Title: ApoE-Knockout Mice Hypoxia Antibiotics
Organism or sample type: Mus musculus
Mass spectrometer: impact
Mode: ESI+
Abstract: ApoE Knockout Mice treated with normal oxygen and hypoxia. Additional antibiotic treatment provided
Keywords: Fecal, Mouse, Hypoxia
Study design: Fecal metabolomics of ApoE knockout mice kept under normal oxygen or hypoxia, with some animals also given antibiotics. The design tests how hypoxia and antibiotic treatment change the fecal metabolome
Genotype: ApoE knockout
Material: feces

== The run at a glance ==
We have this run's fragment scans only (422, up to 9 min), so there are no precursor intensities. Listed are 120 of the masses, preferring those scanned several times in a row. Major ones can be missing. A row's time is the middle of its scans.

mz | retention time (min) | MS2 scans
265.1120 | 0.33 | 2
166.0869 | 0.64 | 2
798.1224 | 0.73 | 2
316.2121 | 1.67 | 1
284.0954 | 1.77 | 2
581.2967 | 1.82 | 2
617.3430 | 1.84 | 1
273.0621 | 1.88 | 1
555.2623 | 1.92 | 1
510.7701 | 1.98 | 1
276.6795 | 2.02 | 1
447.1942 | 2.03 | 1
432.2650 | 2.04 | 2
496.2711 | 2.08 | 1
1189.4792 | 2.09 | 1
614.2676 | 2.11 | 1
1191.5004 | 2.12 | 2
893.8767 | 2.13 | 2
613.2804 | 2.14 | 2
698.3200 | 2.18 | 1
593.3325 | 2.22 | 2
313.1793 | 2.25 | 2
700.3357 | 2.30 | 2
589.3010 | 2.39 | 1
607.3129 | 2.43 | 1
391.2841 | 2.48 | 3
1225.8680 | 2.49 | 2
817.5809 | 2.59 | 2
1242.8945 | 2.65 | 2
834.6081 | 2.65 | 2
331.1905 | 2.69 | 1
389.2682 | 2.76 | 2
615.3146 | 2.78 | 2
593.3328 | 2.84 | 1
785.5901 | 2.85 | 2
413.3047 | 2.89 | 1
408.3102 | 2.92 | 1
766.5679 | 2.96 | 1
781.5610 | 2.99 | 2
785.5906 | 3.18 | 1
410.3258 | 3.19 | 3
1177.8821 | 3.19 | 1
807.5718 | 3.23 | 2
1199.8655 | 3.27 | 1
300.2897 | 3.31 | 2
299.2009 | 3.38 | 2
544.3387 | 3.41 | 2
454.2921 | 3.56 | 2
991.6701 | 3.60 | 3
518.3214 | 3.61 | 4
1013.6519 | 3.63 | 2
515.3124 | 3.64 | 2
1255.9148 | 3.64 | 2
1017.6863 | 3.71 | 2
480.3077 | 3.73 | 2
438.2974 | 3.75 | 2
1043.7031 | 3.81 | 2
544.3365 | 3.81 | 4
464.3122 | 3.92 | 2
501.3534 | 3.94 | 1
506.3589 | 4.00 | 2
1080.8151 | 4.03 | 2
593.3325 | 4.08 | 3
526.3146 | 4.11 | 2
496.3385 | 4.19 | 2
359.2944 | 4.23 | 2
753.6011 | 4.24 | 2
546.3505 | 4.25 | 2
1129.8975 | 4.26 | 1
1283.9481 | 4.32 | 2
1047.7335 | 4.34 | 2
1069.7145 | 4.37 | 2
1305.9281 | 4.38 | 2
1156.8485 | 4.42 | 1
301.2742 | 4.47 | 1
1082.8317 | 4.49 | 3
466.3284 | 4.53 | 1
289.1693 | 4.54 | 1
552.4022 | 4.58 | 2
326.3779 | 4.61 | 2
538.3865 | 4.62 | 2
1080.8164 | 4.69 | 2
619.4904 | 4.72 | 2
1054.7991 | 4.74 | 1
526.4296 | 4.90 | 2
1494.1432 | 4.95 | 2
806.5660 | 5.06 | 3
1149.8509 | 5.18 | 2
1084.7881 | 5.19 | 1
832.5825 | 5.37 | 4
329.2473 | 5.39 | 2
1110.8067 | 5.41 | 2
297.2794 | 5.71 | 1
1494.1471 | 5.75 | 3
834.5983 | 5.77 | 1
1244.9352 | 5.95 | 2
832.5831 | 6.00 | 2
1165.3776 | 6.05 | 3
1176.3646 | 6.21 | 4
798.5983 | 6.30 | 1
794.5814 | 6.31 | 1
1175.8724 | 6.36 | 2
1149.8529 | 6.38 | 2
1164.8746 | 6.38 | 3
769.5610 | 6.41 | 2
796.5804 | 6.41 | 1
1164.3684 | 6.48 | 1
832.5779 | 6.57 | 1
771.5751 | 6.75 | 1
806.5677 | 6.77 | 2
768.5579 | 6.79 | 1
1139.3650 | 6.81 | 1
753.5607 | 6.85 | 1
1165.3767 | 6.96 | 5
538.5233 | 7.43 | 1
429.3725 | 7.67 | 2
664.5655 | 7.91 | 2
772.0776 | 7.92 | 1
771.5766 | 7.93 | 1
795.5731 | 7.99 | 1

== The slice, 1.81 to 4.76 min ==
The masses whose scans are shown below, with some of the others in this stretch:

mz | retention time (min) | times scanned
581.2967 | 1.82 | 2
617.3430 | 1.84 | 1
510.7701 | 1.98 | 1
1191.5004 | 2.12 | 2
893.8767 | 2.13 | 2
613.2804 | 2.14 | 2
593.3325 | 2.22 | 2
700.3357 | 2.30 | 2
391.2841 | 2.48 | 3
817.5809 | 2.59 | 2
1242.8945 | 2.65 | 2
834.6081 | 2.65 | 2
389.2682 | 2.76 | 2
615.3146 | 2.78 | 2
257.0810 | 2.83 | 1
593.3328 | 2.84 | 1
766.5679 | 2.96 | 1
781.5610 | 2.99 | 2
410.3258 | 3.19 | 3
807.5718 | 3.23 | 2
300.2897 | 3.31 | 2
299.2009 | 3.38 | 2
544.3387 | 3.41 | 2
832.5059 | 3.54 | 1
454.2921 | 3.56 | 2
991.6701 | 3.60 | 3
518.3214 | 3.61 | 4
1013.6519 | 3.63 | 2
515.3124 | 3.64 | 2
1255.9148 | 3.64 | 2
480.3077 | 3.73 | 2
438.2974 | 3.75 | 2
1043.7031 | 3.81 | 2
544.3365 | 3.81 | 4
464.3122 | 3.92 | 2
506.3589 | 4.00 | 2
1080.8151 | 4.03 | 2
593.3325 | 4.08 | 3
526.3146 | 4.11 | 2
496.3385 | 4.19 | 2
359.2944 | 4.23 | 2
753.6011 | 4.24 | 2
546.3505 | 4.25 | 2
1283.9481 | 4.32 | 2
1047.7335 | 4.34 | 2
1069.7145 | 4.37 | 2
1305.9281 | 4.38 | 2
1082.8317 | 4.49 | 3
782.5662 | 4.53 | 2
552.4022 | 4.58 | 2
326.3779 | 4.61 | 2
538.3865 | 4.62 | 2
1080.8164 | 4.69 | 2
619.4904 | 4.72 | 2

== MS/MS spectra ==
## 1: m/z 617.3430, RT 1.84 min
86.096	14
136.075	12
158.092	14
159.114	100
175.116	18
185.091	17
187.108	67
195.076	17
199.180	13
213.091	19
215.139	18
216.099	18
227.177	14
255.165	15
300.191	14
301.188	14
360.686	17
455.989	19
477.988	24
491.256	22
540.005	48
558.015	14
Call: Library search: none. Formula: undetermined. Fragments with one fitting formula: 158.092 C6H12N3O2+, 86.096 C5H12N+.

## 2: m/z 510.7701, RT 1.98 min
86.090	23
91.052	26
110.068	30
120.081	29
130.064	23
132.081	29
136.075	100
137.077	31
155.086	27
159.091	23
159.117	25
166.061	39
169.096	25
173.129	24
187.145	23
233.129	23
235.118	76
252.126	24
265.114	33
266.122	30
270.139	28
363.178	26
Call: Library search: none. Formula: undetermined. Fragments with one fitting formula: 159.117 C12H15+, 155.086 C12H11+, 132.081 C9H10N+, 120.081 C8H10N+.

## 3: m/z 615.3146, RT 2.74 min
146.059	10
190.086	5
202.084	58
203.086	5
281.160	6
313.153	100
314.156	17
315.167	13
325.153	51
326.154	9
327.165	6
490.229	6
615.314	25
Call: [M+Na]+ of C33H44N4O6, probably Urobilinogen, CCC1=C(C)C(Cc2[nH]c(Cc3[nH]c(CC4NC(=O)C(C)=C4CC)c(C)c3CCC(=O)O)c(CCC(=O)O)c2C)NC1=O. Class: Tetrapyrroles and derivatives.
Annotated peaks: m/z 615.314 C33H44N4NaO6+ precursor; m/z 490.229 C26H33N3NaO5+; m/z 313.153 C16H22N2NaO3+; m/z 281.160 C13H21N4O3+; m/z 202.084 C10H13NNaO2+; m/z 190.086 C11H12NO2+
Structure candidates for C33H44N4O6 [M+Na]+, most likely first: 0.72 Urobilinogen, CCC1=C(C)C(Cc2[nH]c(Cc3[nH]c(CC4NC(=O)C(C)=C4CC)c(C)c3CCC(=O)O)c(CCC(=O)O)c2C)NC1=O; 0.08 CCC1=C(C)C(Cc2[nH]c(Cc3[nH]c(CC4NC(=O)C(CC)=C4C)c(C)c3CCC(=O)O)c(CCC(=O)O)c2C)NC1=O; 0.20 other

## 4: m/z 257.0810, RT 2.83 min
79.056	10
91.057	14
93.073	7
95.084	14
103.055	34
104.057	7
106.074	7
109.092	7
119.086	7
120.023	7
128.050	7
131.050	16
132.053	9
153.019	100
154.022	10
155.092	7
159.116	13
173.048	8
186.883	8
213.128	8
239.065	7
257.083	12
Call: Likely formula C15H12O4 ([M+H]+, ion C15H13O4+).
Annotated peaks: m/z 257.083 C15H13O4+ precursor; m/z 153.019 C7H5O4+; m/z 103.055 C8H7+
Structure candidates for C15H12O4 [M+H]+, most likely first: 0.28 Pinocembrin, O=C1CC(c2ccccc2)Oc2cc(O)cc(O)c21; 0.04 Pinocembrin chalcone, O=C(C=Cc1ccccc1)c1c(O)cc(O)cc1O; 0.03 4-hydroxy-6-methyl-3-[(E)-3-phenylprop-2-enoyl]pyran-2-one, Cc1cc(O)c(C(=O)C=Cc2ccccc2)c(=O)o1; 0.65 other

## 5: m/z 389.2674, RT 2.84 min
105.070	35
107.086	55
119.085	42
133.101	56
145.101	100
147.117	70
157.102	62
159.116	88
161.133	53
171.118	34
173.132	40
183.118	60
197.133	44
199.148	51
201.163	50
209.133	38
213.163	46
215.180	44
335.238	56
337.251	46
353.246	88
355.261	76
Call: Composition C24H37O4+; not identified further. Class: Steroids and steroid derivatives.
Annotated peaks: m/z 353.246 C24H33O2+ (2 H2O lost); m/z 335.238 C24H31O+ (3 H2O lost); m/z 215.180 C16H23+; m/z 213.163 C16H21+; m/z 209.133 C16H17+; m/z 199.148 C15H19+; m/z 197.133 C15H17+; m/z 173.132 C13H17+; m/z 161.133 C12H17+; m/z 159.116 C12H15+; m/z 157.102 C12H13+; m/z 147.117 C11H15+; m/z 145.101 C11H13+; m/z 133.101 C10H13+; m/z 119.085 C9H11+; m/z 107.086 C8H11+; m/z 105.070 C8H9+
Structure candidates, most likely first: 0.27 3,12-Diketocholanic acid, CC(CCC(=O)O)C1CCC2C3CCC4CC(=O)CCC4(C)C3CC(=O)C12C as [M+H]+; 0.06 CC(CCC(=O)O)C1CCC2C3C(=O)C(O)C4CC(O)CCC4(C)C3CCC12C as [M+H-H2O]+; 0.04 7-Ketodeoxycholic acid, CC(CCC(=O)O)C1CCC2C3C(=O)CC4CC(O)CCC4(C)C3CC(O)C12C as [M+H-H2O]+; 0.03 3,7-Diketocholanic acid, CC(CCC(=O)O)C1CCC2C3C(=O)CC4CC(=O)CCC4(C)C3CCC12C as [M+H]+; 0.03 CC(CCC(=O)O)C1CCC2C3C(=O)CC4CC(O)CCC4(C)C3C(O)CC12C as [M+H-H2O]+; 0.57 other

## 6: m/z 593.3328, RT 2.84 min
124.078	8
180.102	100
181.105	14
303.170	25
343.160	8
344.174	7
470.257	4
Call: Comes out with scan 3, and the two masses fit one molecule, C33H44N4O6, as [M+Na]+ there and [M+H]+ here. Tentatively Urobilinogen, CCC1=C(C)C(Cc2[nH]c(Cc3[nH]c(CC4NC(=O)C(C)=C4CC)c(C)c3CCC(=O)O)c(CCC(=O)O)c2C)NC1=O (C33H44N4O6, [M+H]+). Class: Tetrapyrroles and derivatives.
Annotated peaks: m/z 344.174 C22H22N3O+; m/z 343.160 C14H23N4O6+; m/z 303.170 C17H23N2O3+; m/z 180.102 C10H14NO2+
Structure candidates for C33H44N4O6 [M+H]+, most likely first: 0.61 Urobilinogen, CCC1=C(C)C(Cc2[nH]c(Cc3[nH]c(CC4NC(=O)C(C)=C4CC)c(C)c3CCC(=O)O)c(CCC(=O)O)c2C)NC1=O; 0.06 CCC1=C(C)C(Cc2[nH]c(Cc3[nH]c(CC4NC(=O)C(CC)=C4C)c(C)c3CCC(=O)O)c(CCC(=O)O)c2C)NC1=O; 0.33 other

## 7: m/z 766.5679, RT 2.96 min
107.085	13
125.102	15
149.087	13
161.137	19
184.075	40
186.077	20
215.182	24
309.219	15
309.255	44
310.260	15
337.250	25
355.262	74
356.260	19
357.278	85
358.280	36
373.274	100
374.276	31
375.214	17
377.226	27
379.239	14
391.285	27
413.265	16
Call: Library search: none. Formula: undetermined. Fragments with one fitting formula: 107.085 C8H11+.

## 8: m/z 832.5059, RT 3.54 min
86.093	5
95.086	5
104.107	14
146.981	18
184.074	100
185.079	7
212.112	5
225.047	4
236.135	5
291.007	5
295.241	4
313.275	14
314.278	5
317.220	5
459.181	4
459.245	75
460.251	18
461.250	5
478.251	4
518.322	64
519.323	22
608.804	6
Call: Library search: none. Formula: undetermined. Fragments with one fitting formula: 104.107 C5H14NO+, 95.086 C7H11+.

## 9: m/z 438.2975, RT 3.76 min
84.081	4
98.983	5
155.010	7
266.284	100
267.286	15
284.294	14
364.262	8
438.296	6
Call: [M+H]+ of C21H44NO6P. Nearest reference: LPE O-16:1; the fit is partial. Belongs to ether lysophosphatidylethanolamine.
Annotated peaks: m/z 438.296 C21H45NO6P+ precursor; m/z 364.262 C18H39NO4P+ (C3H6O2 lost); m/z 284.294 C18H38NO+; m/z 266.284 C18H36N+; m/z 155.010 C3H8O5P+; m/z 98.983 H4O4P+; m/z 84.081 C5H10N+

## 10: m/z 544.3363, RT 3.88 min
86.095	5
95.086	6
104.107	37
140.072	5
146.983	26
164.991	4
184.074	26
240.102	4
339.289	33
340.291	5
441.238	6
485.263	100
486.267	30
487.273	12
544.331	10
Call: Likely formula C26H52NO7P ([M+Na]+, ion C26H52NNaO7P+). Class: Glycerophospholipids.
Annotated peaks: m/z 485.263 C23H43NaO7P+ (C3H9N lost); m/z 441.238 C21H39NaO6P+; m/z 339.289 C21H39O3+; m/z 146.983 C2H5NaO4P+; m/z 104.107 C5H14NO+; m/z 95.086 C7H11+

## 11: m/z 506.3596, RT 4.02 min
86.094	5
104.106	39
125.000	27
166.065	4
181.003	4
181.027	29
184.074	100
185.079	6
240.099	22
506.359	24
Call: Lipid LPC O-18:2 (C26H52NO6P, [M+H]+); chains and positions are not fixed.
Annotated peaks: m/z 506.359 C26H53NO6P+ precursor; m/z 240.099 C8H19NO5P+; m/z 181.027 C5H10O5P+; m/z 166.065 C12H8N+; m/z 125.000 C2H6O4P+; m/z 104.106 C5H14NO+

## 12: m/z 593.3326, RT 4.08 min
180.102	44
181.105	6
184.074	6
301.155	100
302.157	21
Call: Composition C33H45N4O6+; not identified further. Class: Tetrapyrroles and derivatives.
Annotated peaks: m/z 301.155 C17H21N2O3+; m/z 180.102 C10H14NO2+

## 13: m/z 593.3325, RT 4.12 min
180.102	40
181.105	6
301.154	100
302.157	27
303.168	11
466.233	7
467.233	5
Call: Likely formula C33H44N4O6 ([M+H]+, ion C33H45N4O6+). Class: Tetrapyrroles and derivatives.
Annotated peaks: m/z 467.233 C30H31N2O3+; m/z 466.233 C26H32N3O5+; m/z 301.154 C17H21N2O3+; m/z 180.102 C10H14NO2+
Structure candidates for C33H44N4O6 [M+H]+, most likely first: 0.45 Urobilinogen, CCC1=C(C)C(Cc2[nH]c(Cc3[nH]c(CC4NC(=O)C(C)=C4CC)c(C)c3CCC(=O)O)c(CCC(=O)O)c2C)NC1=O; 0.55 other

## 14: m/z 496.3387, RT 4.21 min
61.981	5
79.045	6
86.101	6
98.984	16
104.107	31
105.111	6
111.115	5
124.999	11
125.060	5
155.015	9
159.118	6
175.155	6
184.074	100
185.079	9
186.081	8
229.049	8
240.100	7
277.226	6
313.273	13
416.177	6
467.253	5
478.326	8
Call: LPC 16:0, C24H50NO7P, [M+H]+; lysophosphatidylcholine by its class-specific fragments.
Annotated peaks: m/z 313.273 C19H37O3+; m/z 240.100 C8H19NO5P+; m/z 125.060 C7H9O2+; m/z 124.999 C2H6O4P+; m/z 104.107 C5H14NO+; m/z 98.984 H4O4P+

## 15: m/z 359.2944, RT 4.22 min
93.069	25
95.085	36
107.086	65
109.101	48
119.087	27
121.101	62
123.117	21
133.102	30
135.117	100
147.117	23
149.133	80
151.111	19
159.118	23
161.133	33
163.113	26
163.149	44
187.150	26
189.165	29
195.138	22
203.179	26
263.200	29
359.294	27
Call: Composition C24H39O2+; not identified further. Class: Steroids and steroid derivatives.
Annotated peaks: m/z 359.294 C24H39O2+ precursor; m/z 263.200 C17H27O2+ (C7H12 lost); m/z 203.179 C15H23+; m/z 195.138 C12H19O2+; m/z 189.165 C14H21+; m/z 163.149 C12H19+; m/z 161.133 C12H17+; m/z 151.111 C10H15O+; m/z 149.133 C11H17+; m/z 147.117 C11H15+; m/z 135.117 C10H15+; m/z 133.102 C10H13+; m/z 123.117 C9H15+; m/z 121.101 C9H13+; m/z 109.101 C8H13+; m/z 107.086 C8H11+; m/z 95.085 C7H11+; m/z 93.069 C7H9+

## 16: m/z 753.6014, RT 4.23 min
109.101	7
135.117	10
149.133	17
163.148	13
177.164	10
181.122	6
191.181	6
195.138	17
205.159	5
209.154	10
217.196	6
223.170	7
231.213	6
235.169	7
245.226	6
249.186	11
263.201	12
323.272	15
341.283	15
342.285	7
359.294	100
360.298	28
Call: Composition C48H81O6+; not identified further. Class: Steroids and steroid derivatives.
Annotated peaks: m/z 359.294 C24H39O2+; m/z 341.283 C24H37O+; m/z 323.272 C24H35+; m/z 263.201 C17H27O2+; m/z 249.186 C16H25O2+; m/z 245.226 C18H29+; m/z 235.169 C15H23O2+; m/z 223.170 C14H23O2+; m/z 217.196 C16H25+; m/z 209.154 C13H21O2+; m/z 205.159 C14H21O+; m/z 195.138 C12H19O2+; m/z 181.122 C11H17O2+; m/z 177.164 C13H21+; m/z 163.148 C12H19+; m/z 149.133 C11H17+; m/z 135.117 C10H15+; m/z 109.101 C8H13+

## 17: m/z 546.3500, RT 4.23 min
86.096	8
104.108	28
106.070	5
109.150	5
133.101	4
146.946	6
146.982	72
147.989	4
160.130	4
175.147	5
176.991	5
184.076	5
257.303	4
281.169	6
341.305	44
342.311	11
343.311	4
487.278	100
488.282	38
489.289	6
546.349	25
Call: [M+Na]+ of C26H54NO7P. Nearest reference: LPC 18:0; the fit is partial. (lysophosphatidylcholine).
Annotated peaks: m/z 546.349 C26H54NNaO7P+ precursor; m/z 487.278 C23H45NaO7P+ (C3H9N lost); m/z 341.305 C21H41O3+; m/z 146.982 C2H5NaO4P+; m/z 104.108 C5H14NO+

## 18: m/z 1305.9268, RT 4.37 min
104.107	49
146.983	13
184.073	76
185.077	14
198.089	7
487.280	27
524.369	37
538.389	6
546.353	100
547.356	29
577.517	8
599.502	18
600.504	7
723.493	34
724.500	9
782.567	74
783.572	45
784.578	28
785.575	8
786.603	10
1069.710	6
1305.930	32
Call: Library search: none. Formula: undetermined. Fragments with one fitting formula: 104.107 C5H14NO+.

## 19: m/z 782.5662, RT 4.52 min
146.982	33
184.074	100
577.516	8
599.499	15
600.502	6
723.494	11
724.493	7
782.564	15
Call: Composition C42H82NNaO8P+; not identified further. Class: Glycerophospholipids.
Annotated peaks: m/z 782.564 C42H82NNaO8P+ precursor; m/z 724.493 C38H72NNaO8P+ (C4H10 lost); m/z 723.494 C39H73NaO8P+ (C3H9N lost); m/z 599.499 C37H68NaO4+; m/z 146.982 C2H5NaO4P+

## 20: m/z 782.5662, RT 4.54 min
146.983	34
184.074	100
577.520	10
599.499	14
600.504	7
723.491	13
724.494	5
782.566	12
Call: Composition C42H82NNaO8P+; not identified further. Class: Glycerophospholipids.
Annotated peaks: m/z 782.566 C42H82NNaO8P+ precursor; m/z 723.491 C39H73NaO8P+ (C3H9N lost); m/z 599.499 C37H68NaO4+; m/z 146.983 C2H5NaO4P+

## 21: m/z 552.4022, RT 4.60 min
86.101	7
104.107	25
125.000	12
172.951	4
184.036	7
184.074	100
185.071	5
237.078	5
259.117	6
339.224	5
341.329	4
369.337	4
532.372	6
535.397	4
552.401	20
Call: Level 3: LPC 20:0 | C28H58NO7P | [M+H]+.
Annotated peaks: m/z 552.401 C28H59NO7P+ precursor; m/z 369.337 C23H45O3+; m/z 125.000 C2H6O4P+; m/z 104.107 C5H14NO+

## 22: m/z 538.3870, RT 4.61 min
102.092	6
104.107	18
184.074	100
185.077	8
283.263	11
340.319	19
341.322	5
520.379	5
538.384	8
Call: lysophosphatidylcholine; LPC 19:0; C27H56NO7P; [M+H]+.
Annotated peaks: m/z 538.384 C27H57NO7P+ precursor; m/z 520.379 C27H55NO6P+ (H2O lost); m/z 283.263 C18H35O2+; m/z 104.107 C5H14NO+; m/z 102.092 C5H12NO+

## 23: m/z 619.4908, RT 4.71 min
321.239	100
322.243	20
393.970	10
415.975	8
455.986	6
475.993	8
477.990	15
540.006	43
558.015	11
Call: Composition C36H68NaO6+; not identified further.
Annotated peaks: m/z 321.239 C18H34NaO3+

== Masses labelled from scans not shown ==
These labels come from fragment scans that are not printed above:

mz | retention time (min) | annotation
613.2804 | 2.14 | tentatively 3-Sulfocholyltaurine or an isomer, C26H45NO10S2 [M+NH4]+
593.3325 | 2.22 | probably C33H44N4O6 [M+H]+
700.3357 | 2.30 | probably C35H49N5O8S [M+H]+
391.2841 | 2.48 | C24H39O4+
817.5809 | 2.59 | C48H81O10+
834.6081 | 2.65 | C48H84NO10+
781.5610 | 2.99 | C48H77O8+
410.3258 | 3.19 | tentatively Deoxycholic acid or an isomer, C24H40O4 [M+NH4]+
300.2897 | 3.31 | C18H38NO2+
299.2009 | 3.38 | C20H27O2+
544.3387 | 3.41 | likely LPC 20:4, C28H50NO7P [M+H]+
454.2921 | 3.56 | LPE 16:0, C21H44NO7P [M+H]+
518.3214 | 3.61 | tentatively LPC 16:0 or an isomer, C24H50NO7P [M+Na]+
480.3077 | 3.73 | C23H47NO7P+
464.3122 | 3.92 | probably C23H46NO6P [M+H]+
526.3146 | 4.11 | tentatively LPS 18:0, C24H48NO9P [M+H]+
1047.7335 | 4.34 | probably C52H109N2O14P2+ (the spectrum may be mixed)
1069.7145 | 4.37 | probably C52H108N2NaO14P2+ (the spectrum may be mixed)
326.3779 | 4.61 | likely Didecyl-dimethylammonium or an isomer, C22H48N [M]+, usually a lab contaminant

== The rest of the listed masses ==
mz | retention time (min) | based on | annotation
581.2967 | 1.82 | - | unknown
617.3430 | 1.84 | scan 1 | unknown
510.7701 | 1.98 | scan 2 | unknown
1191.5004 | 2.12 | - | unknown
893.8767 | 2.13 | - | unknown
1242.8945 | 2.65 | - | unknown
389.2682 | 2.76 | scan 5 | C24H37O4+
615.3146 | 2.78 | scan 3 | likely Urobilinogen, C33H44N4O6 [M+Na]+
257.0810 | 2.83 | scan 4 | probably C15H12O4 [M+H]+
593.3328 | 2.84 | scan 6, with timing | probably [M+H]+ of the molecule that gives 615.3146 (likely Urobilinogen)
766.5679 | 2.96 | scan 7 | unknown
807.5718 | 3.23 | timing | probably [2M+Na]+ of the molecule that gives 410.3258 (tentatively Deoxycholic acid or an isomer)
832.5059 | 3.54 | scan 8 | unknown
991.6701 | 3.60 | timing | probably [2M+H]+ of the molecule that gives 518.3214 (tentatively LPC 16:0 or an isomer)
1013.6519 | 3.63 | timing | probably [2M+Na]+ of the molecule that gives 518.3214 (tentatively LPC 16:0 or an isomer)
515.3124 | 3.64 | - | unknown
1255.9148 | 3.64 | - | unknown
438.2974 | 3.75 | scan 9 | tentatively LPE O-16:1 or an isomer, C21H44NO6P [M+H]+
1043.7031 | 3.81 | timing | probably [2M+H]+ of the molecule that gives 544.3365 (C26H52NO7P)
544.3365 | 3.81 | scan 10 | probably C26H52NO7P [M+Na]+
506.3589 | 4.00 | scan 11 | LPC O-18:2, C26H52NO6P [M+H]+
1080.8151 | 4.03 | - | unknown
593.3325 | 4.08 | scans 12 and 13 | probably C33H44N4O6 [M+H]+
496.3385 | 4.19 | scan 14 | LPC 16:0, C24H50NO7P [M+H]+
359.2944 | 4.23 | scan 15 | C24H39O2+
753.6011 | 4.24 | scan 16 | C48H81O6+
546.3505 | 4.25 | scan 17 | tentatively LPC 18:0 or an isomer, C26H54NO7P [M+Na]+
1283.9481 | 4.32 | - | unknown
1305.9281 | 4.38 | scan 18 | unknown
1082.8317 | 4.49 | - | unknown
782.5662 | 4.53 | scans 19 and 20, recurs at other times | C42H82NNaO8P+ (perhaps background, or a peak's tail)
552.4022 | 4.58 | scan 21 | LPC 20:0, C28H58NO7P [M+H]+
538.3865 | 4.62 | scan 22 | LPC 19:0, C27H56NO7P [M+H]+
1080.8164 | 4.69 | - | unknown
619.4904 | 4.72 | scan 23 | C36H68NaO6+

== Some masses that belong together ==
- At 2.78 min, 2 masses probably come from one molecule, likely Urobilinogen (C33H44N4O6): 615.3146 [M+Na]+ and 593.3328 [M+H]+.
- At 3.19 min, 2 masses probably come from one molecule, tentatively Deoxycholic acid or an isomer (C24H40O4): 410.3258 [M+NH4]+ and 807.5718 [2M+Na]+.
- At 3.61 min, 3 masses probably come from one molecule, tentatively LPC 16:0 or an isomer (C24H50NO7P): 518.3214 [M+Na]+, 991.6701 [2M+H]+ and 1013.6519 [2M+Na]+.
- At 3.81 min, 2 masses probably come from one molecule, C26H52NO7P: 544.3365 [M+Na]+ and 1043.7031 [2M+H]+.